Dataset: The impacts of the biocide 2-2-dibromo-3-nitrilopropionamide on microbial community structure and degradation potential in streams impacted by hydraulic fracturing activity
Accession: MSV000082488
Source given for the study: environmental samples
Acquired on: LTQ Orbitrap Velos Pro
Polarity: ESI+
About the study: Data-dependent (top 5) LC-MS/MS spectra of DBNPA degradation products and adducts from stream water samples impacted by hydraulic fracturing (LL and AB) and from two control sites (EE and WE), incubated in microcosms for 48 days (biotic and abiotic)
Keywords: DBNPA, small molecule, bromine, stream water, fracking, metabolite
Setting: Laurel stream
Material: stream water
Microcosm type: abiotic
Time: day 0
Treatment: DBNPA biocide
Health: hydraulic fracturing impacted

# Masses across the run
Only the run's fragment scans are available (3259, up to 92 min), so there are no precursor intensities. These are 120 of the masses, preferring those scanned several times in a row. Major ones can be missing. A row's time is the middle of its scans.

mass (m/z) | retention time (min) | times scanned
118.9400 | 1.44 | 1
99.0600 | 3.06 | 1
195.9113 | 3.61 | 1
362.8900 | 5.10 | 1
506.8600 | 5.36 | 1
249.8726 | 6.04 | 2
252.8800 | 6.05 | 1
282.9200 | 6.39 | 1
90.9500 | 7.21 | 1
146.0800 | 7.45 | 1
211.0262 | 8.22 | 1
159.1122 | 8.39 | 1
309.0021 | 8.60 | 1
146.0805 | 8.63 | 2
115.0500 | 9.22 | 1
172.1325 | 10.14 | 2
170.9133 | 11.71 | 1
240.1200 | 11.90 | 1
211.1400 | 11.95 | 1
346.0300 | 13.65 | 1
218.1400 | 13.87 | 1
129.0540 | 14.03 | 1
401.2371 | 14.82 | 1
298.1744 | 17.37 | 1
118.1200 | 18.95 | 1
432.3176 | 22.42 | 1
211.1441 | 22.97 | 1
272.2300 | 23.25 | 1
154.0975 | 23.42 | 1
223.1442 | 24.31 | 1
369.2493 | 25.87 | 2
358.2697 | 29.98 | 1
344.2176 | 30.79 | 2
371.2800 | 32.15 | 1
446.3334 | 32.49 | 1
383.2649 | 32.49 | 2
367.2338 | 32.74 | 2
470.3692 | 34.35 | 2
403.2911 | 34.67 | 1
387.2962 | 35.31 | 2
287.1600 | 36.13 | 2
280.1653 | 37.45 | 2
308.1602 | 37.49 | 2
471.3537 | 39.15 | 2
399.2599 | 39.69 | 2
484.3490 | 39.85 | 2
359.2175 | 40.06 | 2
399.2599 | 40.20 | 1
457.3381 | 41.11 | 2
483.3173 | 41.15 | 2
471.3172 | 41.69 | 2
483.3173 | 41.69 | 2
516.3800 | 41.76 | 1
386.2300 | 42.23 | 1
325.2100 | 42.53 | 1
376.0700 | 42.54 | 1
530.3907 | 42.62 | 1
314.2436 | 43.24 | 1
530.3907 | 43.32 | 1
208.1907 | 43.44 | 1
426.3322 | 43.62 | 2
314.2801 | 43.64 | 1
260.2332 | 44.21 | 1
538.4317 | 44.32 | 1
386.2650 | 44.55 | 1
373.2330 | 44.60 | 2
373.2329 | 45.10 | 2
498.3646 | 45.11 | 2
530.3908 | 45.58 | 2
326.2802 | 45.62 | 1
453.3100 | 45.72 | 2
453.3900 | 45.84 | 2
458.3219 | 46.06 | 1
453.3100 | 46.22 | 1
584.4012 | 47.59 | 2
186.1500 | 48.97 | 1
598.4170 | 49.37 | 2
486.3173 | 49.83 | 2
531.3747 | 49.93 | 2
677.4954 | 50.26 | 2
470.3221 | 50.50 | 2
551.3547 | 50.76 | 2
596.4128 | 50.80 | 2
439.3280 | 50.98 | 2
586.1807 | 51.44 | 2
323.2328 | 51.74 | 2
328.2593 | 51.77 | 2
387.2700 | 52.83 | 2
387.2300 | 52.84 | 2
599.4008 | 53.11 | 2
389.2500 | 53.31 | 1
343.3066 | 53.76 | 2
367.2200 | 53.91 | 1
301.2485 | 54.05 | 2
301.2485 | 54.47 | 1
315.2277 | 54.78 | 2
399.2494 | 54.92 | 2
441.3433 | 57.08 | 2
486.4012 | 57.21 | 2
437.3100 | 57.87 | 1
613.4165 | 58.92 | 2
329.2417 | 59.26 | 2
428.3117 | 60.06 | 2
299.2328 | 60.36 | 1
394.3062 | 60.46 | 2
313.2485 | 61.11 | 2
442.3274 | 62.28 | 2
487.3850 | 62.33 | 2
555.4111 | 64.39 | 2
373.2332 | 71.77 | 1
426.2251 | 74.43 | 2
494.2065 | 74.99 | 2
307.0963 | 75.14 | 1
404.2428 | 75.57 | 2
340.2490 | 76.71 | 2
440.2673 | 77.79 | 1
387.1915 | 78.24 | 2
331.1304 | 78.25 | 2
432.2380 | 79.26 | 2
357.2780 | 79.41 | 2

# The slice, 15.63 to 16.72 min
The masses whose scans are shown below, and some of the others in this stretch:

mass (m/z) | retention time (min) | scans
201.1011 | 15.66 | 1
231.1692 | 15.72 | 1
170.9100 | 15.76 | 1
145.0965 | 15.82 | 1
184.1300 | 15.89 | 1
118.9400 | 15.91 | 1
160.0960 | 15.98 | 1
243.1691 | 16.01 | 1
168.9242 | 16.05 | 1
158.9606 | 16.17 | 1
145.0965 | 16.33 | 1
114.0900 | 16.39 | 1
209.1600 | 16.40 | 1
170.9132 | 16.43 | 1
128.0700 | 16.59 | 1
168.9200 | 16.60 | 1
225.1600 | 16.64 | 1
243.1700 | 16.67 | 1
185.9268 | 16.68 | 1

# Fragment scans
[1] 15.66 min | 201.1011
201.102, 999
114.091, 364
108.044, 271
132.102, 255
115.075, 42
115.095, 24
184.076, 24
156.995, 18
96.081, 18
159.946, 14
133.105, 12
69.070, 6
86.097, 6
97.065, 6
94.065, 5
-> The ion is C12H13N2O+.

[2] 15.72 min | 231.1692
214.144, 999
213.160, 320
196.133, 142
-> Likely formula C11H22N2O3 ([M+H]+, ion C11H23N2O3+). (p = 0.90).
Fragment ions: 196.133 C11H18NO2+ loss of H2O + NH3; 213.160 C11H21N2O2+ loss of H2O; 214.144 C11H20NO3+ loss of NH3

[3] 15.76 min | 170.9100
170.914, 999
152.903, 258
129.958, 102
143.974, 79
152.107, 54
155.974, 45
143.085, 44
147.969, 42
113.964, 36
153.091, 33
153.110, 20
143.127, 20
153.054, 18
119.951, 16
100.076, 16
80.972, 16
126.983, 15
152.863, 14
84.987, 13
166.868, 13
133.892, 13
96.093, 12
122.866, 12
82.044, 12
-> Reads as inorganic or metal-containing ion. (p = 0.80)

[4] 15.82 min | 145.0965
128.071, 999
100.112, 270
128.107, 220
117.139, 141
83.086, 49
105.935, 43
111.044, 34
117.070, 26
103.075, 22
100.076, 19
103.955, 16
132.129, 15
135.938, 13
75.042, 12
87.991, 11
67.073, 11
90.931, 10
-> [M+H]+ of C6H12N2O2; best candidate, uncertain: Adipamide, NC(=O)CCCCC(N)=O. (p = 0.63).
Fragment ions: 128.071 C6H10NO2+ loss of NH3
Possible structures for C6H12N2O2 [M+H]+ (probability): 0.63 Adipamide, NC(=O)CCCCC(N)=O; 0.37 other

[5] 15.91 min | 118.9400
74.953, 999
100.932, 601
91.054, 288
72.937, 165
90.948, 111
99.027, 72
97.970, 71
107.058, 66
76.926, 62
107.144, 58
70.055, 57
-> Reads as inorganic or metal-containing ion. (p = 0.80)

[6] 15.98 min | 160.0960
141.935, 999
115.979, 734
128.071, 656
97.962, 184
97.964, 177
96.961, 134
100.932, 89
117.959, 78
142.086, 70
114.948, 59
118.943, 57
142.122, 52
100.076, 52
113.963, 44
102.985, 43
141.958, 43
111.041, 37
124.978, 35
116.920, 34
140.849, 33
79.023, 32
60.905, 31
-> Ion formula probably C7H14NO3+. Some main peaks are unassigned, so the spectrum may be mixed.

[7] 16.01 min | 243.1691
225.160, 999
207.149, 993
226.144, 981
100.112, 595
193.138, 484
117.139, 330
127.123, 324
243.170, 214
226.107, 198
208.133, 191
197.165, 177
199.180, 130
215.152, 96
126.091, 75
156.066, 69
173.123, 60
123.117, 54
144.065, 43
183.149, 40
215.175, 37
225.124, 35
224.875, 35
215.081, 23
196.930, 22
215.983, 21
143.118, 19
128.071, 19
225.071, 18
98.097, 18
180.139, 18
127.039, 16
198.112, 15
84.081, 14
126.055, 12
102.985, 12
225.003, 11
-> Likely formula C12H22N2O3 ([M+H]+, ion C12H23N2O3+). (p = 0.80).
Fragment ions: 100.112 C6H14N+ loss of C6H9NO3; 117.139 C6H17N2+ loss of C6H6O3; 123.117 C9H15+ loss of C3H8N2O3; 126.091 C7H12NO+ loss of C5H11NO2; 127.123 C7H15N2+ loss of C5H8O3; 144.065 C6H10NO3+ loss of C6H13N; 156.066 C7H10NO3+ loss of C5H13N; 197.165 C11H21N2O+ loss of CH2O2; 199.180 C11H23N2O+ loss of CO2; 207.149 C12H19N2O+ loss of 2 H2O; 208.133 C12H18NO2+ loss of H2O + NH3; 225.160 C12H21N2O2+ loss of H2O; 226.144 C12H20NO3+ loss of NH3; 243.170 C12H23N2O3+ precursor
Possible structures for C12H22N2O3 [M+H]+ (probability): 0.14 NCCCCCCNC(=O)CC=CCC(=O)O (in silico); 0.86 other

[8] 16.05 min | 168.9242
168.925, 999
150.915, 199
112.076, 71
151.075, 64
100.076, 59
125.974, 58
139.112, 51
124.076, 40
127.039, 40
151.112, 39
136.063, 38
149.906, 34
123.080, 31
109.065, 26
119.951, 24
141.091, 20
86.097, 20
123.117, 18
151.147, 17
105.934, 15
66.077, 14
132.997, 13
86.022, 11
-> Losses from the precursor: H2O to 150.915.

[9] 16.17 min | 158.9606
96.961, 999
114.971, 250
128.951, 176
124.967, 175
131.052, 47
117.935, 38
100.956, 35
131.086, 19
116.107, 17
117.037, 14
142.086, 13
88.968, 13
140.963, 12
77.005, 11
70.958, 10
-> Reads as inorganic or metal-containing ion. (p = 0.80)

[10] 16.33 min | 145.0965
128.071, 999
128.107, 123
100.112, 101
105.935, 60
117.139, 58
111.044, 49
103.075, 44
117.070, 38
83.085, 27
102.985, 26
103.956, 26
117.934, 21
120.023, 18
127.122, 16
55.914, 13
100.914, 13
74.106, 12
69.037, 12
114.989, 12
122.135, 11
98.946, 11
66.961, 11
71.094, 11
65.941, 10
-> [M+H]+ of C6H12N2O2; best candidate, uncertain: Adipamide, NC(=O)CCCCC(N)=O. (p = 0.62).
Fragment ions: 103.075 C5H11O2+ loss of CH2N2; 128.071 C6H10NO2+ loss of NH3
Possible structures for C6H12N2O2 [M+H]+ (probability): 0.62 Adipamide, NC(=O)CCCCC(N)=O; 0.38 other

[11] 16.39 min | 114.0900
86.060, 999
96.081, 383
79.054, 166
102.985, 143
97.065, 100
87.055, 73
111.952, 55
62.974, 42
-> Losses from the precursor: NH3 to 97.065, H2O to 96.081, C2H4 to 86.060, H2O + NH3 to 79.054. Small ions: 96.081 C6H10N+, 86.060 C4H8NO+.

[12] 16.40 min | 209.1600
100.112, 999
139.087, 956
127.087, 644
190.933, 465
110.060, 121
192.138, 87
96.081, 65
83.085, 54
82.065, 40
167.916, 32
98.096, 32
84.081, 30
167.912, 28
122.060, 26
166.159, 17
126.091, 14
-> Unassigned.

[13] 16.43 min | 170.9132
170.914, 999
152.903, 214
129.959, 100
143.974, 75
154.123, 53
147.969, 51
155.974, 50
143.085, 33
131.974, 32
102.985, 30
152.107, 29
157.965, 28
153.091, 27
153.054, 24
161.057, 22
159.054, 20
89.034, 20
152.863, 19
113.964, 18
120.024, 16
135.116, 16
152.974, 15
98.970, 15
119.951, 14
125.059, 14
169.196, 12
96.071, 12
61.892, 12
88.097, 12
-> Reads as inorganic or metal-containing ion. (p = 0.80)

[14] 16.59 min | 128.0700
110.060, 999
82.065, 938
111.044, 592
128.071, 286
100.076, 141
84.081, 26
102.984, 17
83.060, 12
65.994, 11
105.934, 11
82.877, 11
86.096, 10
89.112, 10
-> The ion is C6H10NO2+. (p = 1.00).
Fragment ions: 82.065 C5H8N+ loss of CH2O2; 100.076 C5H10NO+ loss of CO; 110.060 C6H8NO+ loss of H2O; 111.044 C6H7O2+ loss of NH3; 128.071 C6H10NO2+ precursor

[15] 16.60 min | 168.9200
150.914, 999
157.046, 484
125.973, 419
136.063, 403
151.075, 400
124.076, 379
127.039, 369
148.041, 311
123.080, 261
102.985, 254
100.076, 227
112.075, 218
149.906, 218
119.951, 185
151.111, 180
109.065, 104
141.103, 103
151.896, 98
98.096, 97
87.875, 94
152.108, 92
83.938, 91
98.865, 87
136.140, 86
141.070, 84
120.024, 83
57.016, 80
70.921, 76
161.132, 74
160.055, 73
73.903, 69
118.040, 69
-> Not annotated.

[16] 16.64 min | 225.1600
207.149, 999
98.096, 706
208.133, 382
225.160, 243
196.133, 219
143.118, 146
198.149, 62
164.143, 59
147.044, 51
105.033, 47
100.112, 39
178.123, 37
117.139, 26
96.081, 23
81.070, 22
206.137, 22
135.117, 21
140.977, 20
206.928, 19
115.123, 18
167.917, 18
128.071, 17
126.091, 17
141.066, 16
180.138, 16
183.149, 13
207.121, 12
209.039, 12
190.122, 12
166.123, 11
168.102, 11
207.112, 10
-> The ion is C12H21N2O2+. (p = 0.99).
Fragment ions: 98.096 C6H12N+ loss of C6H9NO2; 105.033 C7H5O+; 143.118 C7H15N2O+ loss of C5H6O; 164.143 C11H18N+ loss of CH3NO2; 196.133 C11H18NO2+ loss of CH3N; 198.149 C11H20NO2+ loss of HCN; 207.149 C12H19N2O+ loss of H2O; 208.133 C12H18NO2+ loss of NH3; 225.160 C12H21N2O2+ precursor

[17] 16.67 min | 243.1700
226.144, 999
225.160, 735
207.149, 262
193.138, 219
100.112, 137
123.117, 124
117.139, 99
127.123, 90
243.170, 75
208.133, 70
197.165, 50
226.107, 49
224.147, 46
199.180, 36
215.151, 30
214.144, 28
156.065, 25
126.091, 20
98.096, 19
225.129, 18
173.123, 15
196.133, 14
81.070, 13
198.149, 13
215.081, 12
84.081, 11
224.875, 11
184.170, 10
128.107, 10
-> Likely formula C12H22N2O3 ([M+H]+, ion C12H23N2O3+). (p = 0.84).
Fragment ions: 100.112 C6H14N+ loss of C6H9NO3; 117.139 C6H17N2+ loss of C6H6O3; 123.117 C9H15+ loss of C3H8N2O3; 127.123 C7H15N2+ loss of C5H8O3; 197.165 C11H21N2O+ loss of CH2O2; 207.149 C12H19N2O+ loss of 2 H2O; 208.133 C12H18NO2+ loss of H2O + NH3; 225.160 C12H21N2O2+ loss of H2O; 226.144 C12H20NO3+ loss of NH3; 243.170 C12H23N2O3+ precursor
Possible structures for C12H22N2O3 [M+H]+ (probability): 0.14 NCCCCCCNC(=O)CC=CCC(=O)O (in silico); 0.86 other

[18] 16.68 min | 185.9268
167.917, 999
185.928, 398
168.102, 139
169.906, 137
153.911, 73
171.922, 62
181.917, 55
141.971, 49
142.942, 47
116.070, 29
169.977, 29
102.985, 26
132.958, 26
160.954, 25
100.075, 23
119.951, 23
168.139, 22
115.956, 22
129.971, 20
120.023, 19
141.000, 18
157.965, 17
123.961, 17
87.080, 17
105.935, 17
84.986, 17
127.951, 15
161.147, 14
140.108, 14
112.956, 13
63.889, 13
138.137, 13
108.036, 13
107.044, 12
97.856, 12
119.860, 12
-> Reads as inorganic or metal-containing ion. (p = 0.80)

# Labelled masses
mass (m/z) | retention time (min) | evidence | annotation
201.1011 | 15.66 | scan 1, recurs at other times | probably C12H13N2O+ (perhaps background, or a peak's tail)
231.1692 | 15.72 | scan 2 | probably C11H22N2O3 [M+H]+
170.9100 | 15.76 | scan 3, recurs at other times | probably an inorganic or metal-containing ion (perhaps background, or a peak's tail)
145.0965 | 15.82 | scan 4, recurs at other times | tentatively Adipamide, C6H12N2O2 [M+H]+ (perhaps background, or a peak's tail)
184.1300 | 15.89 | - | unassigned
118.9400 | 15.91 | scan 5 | probably an inorganic or metal-containing ion
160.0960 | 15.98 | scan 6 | tentatively C7H14NO3+ (the spectrum may be mixed)
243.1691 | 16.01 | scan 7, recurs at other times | probably C12H22N2O3 [M+H]+ (perhaps background, or a peak's tail)
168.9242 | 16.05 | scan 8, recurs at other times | unassigned (perhaps background, or a peak's tail)
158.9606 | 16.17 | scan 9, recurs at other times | probably an inorganic or metal-containing ion (perhaps background, or a peak's tail)
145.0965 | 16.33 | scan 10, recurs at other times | tentatively Adipamide, C6H12N2O2 [M+H]+ (perhaps background, or a peak's tail)
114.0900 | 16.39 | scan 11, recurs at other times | unassigned (perhaps background, or a peak's tail)
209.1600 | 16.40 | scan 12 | unassigned
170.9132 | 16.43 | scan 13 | probably an inorganic or metal-containing ion
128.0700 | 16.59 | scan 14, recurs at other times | C6H10NO2+ (perhaps background, or a peak's tail)
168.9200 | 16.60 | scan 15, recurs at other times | unassigned (perhaps background, or a peak's tail)
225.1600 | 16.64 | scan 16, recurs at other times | C12H21N2O2+ (perhaps background, or a peak's tail)
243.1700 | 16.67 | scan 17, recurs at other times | probably C12H22N2O3 [M+H]+ (perhaps background, or a peak's tail)
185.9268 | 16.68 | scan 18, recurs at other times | probably an inorganic or metal-containing ion (perhaps background, or a peak's tail)